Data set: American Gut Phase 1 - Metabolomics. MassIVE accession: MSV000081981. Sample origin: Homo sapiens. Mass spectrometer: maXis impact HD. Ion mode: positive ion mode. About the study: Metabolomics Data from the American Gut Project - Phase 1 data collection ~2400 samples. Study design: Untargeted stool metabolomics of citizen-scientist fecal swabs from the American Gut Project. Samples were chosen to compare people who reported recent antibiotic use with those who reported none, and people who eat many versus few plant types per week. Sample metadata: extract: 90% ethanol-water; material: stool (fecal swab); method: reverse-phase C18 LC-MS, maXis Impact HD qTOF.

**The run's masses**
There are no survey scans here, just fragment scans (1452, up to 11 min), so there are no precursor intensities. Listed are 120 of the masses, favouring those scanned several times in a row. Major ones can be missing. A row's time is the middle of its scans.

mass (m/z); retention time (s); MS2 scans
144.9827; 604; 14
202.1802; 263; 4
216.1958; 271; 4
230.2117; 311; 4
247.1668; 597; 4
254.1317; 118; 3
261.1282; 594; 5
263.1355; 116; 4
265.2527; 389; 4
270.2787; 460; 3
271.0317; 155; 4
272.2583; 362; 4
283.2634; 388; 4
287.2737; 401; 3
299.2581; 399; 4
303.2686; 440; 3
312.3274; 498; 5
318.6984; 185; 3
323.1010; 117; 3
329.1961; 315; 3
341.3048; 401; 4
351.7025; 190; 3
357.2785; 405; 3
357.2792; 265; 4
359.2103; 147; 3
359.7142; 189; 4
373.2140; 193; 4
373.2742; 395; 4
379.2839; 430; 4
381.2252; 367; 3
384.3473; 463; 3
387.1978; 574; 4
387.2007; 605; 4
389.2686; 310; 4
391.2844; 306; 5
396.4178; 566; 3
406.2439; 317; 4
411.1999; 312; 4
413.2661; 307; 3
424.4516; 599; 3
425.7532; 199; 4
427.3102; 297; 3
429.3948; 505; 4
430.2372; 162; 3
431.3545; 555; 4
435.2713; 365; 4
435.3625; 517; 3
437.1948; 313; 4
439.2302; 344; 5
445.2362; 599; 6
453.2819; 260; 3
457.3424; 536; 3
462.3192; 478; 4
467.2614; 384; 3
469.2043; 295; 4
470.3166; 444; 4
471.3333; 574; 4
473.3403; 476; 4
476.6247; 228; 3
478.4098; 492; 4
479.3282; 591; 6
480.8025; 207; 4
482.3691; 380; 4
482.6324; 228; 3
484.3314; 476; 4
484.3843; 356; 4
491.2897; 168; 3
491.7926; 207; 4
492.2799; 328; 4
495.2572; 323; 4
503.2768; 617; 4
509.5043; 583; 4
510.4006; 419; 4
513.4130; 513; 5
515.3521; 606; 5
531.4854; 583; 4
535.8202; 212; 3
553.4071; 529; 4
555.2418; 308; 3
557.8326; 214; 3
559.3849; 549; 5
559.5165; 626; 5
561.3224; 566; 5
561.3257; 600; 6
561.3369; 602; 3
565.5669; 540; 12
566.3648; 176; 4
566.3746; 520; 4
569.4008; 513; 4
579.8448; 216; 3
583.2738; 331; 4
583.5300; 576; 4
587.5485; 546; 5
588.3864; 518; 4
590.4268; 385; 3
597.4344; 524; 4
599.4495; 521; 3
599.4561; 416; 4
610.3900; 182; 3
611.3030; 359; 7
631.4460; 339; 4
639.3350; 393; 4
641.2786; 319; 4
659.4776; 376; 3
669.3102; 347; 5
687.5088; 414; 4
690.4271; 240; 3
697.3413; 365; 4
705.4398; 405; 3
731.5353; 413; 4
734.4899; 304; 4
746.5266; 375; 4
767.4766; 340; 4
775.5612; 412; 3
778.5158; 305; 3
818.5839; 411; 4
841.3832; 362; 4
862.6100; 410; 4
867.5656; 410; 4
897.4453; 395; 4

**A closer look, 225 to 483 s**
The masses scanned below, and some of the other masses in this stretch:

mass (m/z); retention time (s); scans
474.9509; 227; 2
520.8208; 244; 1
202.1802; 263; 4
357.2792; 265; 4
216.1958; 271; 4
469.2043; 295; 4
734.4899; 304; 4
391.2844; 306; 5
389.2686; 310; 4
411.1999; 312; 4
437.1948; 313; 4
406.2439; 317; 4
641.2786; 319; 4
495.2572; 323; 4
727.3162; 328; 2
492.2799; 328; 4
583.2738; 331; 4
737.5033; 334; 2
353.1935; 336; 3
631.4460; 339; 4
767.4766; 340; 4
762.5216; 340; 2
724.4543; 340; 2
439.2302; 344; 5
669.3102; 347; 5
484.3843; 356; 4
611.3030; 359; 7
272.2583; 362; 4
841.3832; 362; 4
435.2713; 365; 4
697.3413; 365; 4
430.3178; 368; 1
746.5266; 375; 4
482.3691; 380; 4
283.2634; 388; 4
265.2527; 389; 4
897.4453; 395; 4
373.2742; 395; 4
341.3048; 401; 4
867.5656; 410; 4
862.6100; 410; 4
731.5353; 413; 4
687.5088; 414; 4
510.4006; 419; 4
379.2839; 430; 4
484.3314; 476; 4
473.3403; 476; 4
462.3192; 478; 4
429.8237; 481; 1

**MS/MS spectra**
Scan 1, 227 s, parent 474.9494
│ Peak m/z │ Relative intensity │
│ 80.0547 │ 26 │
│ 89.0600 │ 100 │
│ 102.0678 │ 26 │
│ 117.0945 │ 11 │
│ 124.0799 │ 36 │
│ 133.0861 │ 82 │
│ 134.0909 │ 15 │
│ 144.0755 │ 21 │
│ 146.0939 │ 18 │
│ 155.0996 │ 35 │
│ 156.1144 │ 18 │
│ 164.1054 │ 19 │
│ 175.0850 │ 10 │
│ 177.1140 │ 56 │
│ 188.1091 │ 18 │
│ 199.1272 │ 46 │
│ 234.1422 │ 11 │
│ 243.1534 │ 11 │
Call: Fragments with one fitting formula: 144.0755 C5H10N3O2+, 89.0600 C4H9O2+. Often a marker: 89.0600 (polyethylene glycol unit); isomers are possible.

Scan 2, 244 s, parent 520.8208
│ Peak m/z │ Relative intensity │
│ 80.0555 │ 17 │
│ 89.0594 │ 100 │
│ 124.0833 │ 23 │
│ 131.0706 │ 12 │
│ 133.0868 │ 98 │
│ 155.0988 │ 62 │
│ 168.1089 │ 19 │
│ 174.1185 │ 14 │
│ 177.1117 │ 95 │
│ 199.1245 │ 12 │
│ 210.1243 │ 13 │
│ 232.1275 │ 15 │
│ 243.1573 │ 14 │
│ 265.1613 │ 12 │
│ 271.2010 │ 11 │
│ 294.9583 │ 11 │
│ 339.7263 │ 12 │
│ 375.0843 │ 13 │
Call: Fragments with one fitting formula: 131.0706 C6H11O3+, 89.0594 C4H9O2+. Often a marker: 89.0594 (polyethylene glycol unit); isomers are possible.

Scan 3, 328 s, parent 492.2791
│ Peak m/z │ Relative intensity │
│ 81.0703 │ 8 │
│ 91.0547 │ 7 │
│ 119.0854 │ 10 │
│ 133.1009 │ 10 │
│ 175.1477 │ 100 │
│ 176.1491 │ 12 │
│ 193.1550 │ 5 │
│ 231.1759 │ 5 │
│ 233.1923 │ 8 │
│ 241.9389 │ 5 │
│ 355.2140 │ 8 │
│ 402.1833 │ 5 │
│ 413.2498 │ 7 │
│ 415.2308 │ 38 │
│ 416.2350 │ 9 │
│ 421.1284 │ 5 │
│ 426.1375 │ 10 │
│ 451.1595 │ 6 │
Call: Likely formula C23H38O10 ([M+NH4]+, ion C23H42NO10+). A better scan would help confirm this.

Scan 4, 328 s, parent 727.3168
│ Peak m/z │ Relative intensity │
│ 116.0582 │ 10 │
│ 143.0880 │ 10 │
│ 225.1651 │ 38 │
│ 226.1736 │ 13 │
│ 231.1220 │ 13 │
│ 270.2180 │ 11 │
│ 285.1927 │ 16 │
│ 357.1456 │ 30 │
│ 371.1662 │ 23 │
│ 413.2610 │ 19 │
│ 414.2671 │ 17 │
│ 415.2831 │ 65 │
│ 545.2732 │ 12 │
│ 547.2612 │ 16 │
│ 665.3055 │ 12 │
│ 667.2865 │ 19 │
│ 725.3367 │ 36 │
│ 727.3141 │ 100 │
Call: Best ion formula, uncertain: C33H52NaO16+. A better scan would help confirm this.

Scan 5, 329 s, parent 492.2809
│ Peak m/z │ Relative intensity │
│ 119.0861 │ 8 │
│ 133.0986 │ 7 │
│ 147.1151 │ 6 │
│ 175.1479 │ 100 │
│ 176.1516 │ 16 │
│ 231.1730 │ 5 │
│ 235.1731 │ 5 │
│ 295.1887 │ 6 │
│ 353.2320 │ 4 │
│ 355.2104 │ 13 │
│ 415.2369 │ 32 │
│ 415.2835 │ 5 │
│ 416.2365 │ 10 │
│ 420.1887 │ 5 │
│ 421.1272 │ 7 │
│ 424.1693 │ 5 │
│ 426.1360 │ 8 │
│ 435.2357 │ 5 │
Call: Likely formula C23H38O10 ([M+NH4]+, ion C23H42NO10+). A better scan would help confirm this.

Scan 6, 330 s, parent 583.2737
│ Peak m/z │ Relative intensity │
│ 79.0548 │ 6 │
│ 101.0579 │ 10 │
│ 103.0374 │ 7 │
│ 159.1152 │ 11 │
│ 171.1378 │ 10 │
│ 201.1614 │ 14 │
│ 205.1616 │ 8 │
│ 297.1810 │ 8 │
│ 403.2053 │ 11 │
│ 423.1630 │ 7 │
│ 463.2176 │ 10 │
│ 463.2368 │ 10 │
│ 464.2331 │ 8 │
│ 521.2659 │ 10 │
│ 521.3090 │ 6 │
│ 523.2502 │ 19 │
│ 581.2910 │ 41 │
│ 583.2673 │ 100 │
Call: Neutral losses: C2H4O2 to 523.2502. Best ion formula, uncertain: C27H44NaO12+. A better scan would help confirm this.

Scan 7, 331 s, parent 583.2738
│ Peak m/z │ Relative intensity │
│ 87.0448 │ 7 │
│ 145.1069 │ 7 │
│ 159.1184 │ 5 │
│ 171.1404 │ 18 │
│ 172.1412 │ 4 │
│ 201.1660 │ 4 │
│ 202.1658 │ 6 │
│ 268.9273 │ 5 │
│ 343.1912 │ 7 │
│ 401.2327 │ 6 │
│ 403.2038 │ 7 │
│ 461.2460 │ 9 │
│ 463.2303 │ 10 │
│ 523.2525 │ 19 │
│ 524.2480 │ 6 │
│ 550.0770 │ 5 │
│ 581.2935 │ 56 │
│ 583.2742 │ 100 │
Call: Neutral losses: C2H4O2 to 523.2525. Fragment formulas: 523.2525 C27H39O10+, 463.2303 C25H35O8+, 343.1912 C21H27O4+, 87.0448 C4H7O2+. Best ion formula, uncertain: C29H43O12+.

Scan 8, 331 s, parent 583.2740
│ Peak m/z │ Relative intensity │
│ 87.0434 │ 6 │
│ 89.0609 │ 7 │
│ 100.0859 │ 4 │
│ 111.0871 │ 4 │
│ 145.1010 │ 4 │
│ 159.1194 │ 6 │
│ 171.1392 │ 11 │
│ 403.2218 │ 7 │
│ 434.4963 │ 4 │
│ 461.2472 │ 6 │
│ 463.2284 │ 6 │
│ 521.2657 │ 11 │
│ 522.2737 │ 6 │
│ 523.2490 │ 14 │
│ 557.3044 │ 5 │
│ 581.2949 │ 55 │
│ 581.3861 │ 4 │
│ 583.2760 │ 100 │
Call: Fragments with one fitting formula: 145.1010 C11H13+, 100.0859 C4H10N3+, 87.0434 C4H7O2+.

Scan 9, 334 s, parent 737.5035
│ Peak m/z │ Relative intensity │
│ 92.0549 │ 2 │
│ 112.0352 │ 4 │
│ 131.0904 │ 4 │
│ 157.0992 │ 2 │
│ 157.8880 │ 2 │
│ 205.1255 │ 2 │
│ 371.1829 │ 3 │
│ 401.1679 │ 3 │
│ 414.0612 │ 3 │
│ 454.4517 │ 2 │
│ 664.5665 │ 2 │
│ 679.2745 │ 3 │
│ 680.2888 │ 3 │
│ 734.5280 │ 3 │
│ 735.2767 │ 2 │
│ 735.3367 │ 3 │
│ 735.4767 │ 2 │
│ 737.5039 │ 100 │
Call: Composition C36H74NaO13+; not identified further. Another ion of the same compound would help confirm this.

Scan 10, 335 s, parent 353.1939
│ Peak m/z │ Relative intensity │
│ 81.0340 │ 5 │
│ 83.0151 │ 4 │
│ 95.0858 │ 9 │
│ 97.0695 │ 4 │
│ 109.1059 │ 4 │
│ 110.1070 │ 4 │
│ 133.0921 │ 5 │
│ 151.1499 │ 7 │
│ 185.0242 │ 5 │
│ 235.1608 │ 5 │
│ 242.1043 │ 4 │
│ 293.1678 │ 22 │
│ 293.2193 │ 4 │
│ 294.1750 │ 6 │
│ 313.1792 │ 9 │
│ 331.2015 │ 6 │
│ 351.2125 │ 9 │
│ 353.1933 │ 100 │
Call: Composition C17H30NaO6+; not identified further. A better scan would help confirm this.

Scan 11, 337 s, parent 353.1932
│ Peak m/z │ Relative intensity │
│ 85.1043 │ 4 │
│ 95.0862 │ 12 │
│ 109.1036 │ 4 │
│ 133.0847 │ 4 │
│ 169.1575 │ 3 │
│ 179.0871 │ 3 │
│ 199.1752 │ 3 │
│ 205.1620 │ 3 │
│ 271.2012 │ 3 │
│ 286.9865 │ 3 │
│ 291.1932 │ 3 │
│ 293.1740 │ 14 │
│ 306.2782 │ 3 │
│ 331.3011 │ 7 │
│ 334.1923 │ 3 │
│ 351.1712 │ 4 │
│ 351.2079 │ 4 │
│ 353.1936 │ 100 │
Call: Fragment formulas: 293.1740 C17H25O4+, 291.1932 C16H28NaO3+, 169.1575 C11H21O+, 95.0862 C7H11+. Best ion formula, uncertain: C17H30NaO6+.

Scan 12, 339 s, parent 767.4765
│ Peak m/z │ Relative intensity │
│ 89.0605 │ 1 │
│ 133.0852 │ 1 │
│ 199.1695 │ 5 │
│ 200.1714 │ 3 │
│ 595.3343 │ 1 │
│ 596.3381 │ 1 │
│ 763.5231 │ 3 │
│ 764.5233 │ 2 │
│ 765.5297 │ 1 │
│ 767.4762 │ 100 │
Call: Assigned product ions: 199.1695 C12H23O2+, 89.0605 C4H9O2+. [M+Na]+ of C36H72O15; best candidate, uncertain: CCCCCCCCCC(=O)OCCOCCOCCOCCOCCOCCOCCOCCOCCOCCOCCOCCOCCO.

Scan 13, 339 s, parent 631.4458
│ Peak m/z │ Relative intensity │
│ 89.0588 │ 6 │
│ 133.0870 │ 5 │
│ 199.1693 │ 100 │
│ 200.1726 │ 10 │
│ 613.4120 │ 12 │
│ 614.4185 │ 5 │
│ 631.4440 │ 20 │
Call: Fragments with one fitting formula: 89.0588 C4H9O2+. Candidate ion formulas, none certain: C40H59N2O4+ 0.19.

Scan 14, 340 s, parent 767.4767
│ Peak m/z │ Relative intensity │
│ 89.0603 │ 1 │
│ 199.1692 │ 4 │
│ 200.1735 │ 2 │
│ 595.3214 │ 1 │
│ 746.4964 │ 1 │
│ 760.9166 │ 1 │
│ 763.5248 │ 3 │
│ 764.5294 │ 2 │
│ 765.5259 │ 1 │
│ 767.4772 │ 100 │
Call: Assigned ions: 199.1692 C12H23O2+, 89.0603 C4H9O2+. [M+Na]+ of C36H72O15; best candidate, uncertain: CCCCCCCCCC(=O)OCCOCCOCCOCCOCCOCCOCCOCCOCCOCCOCCOCCOCCO.

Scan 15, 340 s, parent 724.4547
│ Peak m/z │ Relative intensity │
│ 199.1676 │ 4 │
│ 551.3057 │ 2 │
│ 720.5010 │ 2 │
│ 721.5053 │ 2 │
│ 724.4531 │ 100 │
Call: Best ion formula, uncertain: C34H68NaO14+. What was isolated is the M+1 isotope of that ion.

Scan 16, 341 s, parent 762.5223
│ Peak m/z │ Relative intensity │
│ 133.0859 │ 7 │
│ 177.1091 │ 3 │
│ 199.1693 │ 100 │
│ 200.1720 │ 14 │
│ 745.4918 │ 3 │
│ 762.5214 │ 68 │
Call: Appears at about the same time as scan 12, and the two masses fit one molecule, C36H72O15, as [M+Na]+ there and [M+NH4]+ here. Likely CCCCCCCCCC(=O)OCCOCCOCCOCCOCCOCCOCCOCCOCCOCCOCCOCCOCCO (C36H72O15, [M+NH4]+). Likely class: Fatty Acyls.
Chance of each structure for C36H72O15 [M+NH4]+:
  CCCCCCCCCC(=O)OCCOCCOCCOCCOCCOCCOCCOCCOCCOCCOCCOCCOCCO: 72%
  not listed: 28%

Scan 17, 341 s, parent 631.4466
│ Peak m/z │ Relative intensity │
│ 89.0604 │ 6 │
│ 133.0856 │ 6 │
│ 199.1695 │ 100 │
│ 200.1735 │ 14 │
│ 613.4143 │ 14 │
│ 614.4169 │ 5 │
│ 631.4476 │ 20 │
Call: Fragments with one fitting formula: 89.0604 C4H9O2+. Candidate ion formulas, none certain: C40H59N2O4+ 0.56.

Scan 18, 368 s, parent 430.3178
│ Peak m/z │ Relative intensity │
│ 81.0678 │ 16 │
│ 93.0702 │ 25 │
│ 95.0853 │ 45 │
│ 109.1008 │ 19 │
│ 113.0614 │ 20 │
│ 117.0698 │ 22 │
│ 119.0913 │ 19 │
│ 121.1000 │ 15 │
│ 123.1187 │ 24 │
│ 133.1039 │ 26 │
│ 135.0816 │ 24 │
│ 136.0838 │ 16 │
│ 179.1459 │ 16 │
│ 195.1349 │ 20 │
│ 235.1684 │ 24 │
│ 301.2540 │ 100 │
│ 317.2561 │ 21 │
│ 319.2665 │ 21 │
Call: Fragments with one fitting formula: 117.0698 C9H9+, 109.1008 C8H13+, 95.0853 C7H11+, 93.0702 C7H9+.

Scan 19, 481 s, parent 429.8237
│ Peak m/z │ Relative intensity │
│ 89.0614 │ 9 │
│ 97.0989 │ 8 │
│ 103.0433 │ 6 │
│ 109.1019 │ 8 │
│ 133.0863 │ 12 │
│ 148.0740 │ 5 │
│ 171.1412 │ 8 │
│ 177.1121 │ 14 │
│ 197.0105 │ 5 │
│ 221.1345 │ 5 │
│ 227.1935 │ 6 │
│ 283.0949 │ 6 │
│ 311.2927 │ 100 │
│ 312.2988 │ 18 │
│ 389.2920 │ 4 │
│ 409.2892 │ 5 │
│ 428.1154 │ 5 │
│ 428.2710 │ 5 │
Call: Fragments with one fitting formula: 109.1019 C8H13+.

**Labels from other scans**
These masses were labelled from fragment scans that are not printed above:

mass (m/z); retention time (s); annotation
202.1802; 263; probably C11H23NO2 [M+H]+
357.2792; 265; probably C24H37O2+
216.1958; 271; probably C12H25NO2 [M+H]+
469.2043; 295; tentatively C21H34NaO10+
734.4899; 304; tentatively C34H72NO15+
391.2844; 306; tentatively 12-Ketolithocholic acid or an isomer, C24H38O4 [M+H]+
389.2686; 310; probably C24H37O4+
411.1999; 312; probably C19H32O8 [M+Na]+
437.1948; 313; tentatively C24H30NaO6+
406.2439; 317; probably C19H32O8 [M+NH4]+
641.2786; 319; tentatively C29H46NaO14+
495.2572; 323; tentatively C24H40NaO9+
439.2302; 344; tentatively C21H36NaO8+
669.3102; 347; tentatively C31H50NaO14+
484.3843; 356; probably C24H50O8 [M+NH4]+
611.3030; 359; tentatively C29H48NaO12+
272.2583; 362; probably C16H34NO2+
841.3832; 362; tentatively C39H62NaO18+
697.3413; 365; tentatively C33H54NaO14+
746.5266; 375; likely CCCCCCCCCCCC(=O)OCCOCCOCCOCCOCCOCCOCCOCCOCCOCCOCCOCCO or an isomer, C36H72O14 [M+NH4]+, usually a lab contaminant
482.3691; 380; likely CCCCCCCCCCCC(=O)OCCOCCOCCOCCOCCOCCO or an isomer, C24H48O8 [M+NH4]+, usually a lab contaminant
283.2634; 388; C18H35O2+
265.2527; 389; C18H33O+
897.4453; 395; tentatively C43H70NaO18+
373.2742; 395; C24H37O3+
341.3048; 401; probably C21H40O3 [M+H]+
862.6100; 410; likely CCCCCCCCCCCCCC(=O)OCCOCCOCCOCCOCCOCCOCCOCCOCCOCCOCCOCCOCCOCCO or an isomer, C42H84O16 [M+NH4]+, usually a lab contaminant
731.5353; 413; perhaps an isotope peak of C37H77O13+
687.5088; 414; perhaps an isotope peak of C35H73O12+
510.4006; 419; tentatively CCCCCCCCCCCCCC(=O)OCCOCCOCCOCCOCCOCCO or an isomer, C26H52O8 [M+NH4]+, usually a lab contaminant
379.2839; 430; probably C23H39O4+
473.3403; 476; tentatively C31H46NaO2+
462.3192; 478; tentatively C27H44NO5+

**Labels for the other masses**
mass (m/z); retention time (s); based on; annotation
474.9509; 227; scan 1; no label
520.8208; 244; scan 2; no label
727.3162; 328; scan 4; tentatively C33H52NaO16+
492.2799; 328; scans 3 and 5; probably C23H38O10 [M+NH4]+
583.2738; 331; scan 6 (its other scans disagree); tentatively C27H44NaO12+
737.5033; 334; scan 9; probably C36H74NaO13+
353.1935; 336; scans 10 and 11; probably C17H30NaO6+
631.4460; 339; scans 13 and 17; no label
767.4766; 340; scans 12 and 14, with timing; probably [M+Na]+ of the molecule that gives 762.5216 (C36H72O15), usually a lab contaminant
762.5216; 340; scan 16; likely CCCCCCCCCC(=O)OCCOCCOCCOCCOCCOCCOCCOCCOCCOCCOCCOCCOCCO, C36H72O15 [M+NH4]+, usually a lab contaminant
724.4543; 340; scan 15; perhaps an isotope peak of C34H68NaO14+
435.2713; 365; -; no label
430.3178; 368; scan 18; no label
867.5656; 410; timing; probably [M+Na]+ of the molecule that gives 862.6100 (C42H84O16), usually a lab contaminant
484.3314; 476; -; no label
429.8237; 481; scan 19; no label

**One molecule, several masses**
- At 340 s, 2 masses probably come from one molecule, likely CCCCCCCCCC(=O)OCCOCCOCCOCCOCCOCCOCCOCCOCCOCCOCCOCCOCCO (C36H72O15), usually a lab contaminant: 762.5216 [M+NH4]+ and 767.4766 [M+Na]+.
- At 410 s, 2 masses probably come from one molecule, likely CCCCCCCCCCCCCC(=O)OCCOCCOCCOCCOCCOCCOCCOCCOCCOCCOCCOCCOCCOCCO or an isomer (C42H84O16), usually a lab contaminant: 862.6100 [M+NH4]+ and 867.5656 [M+Na]+.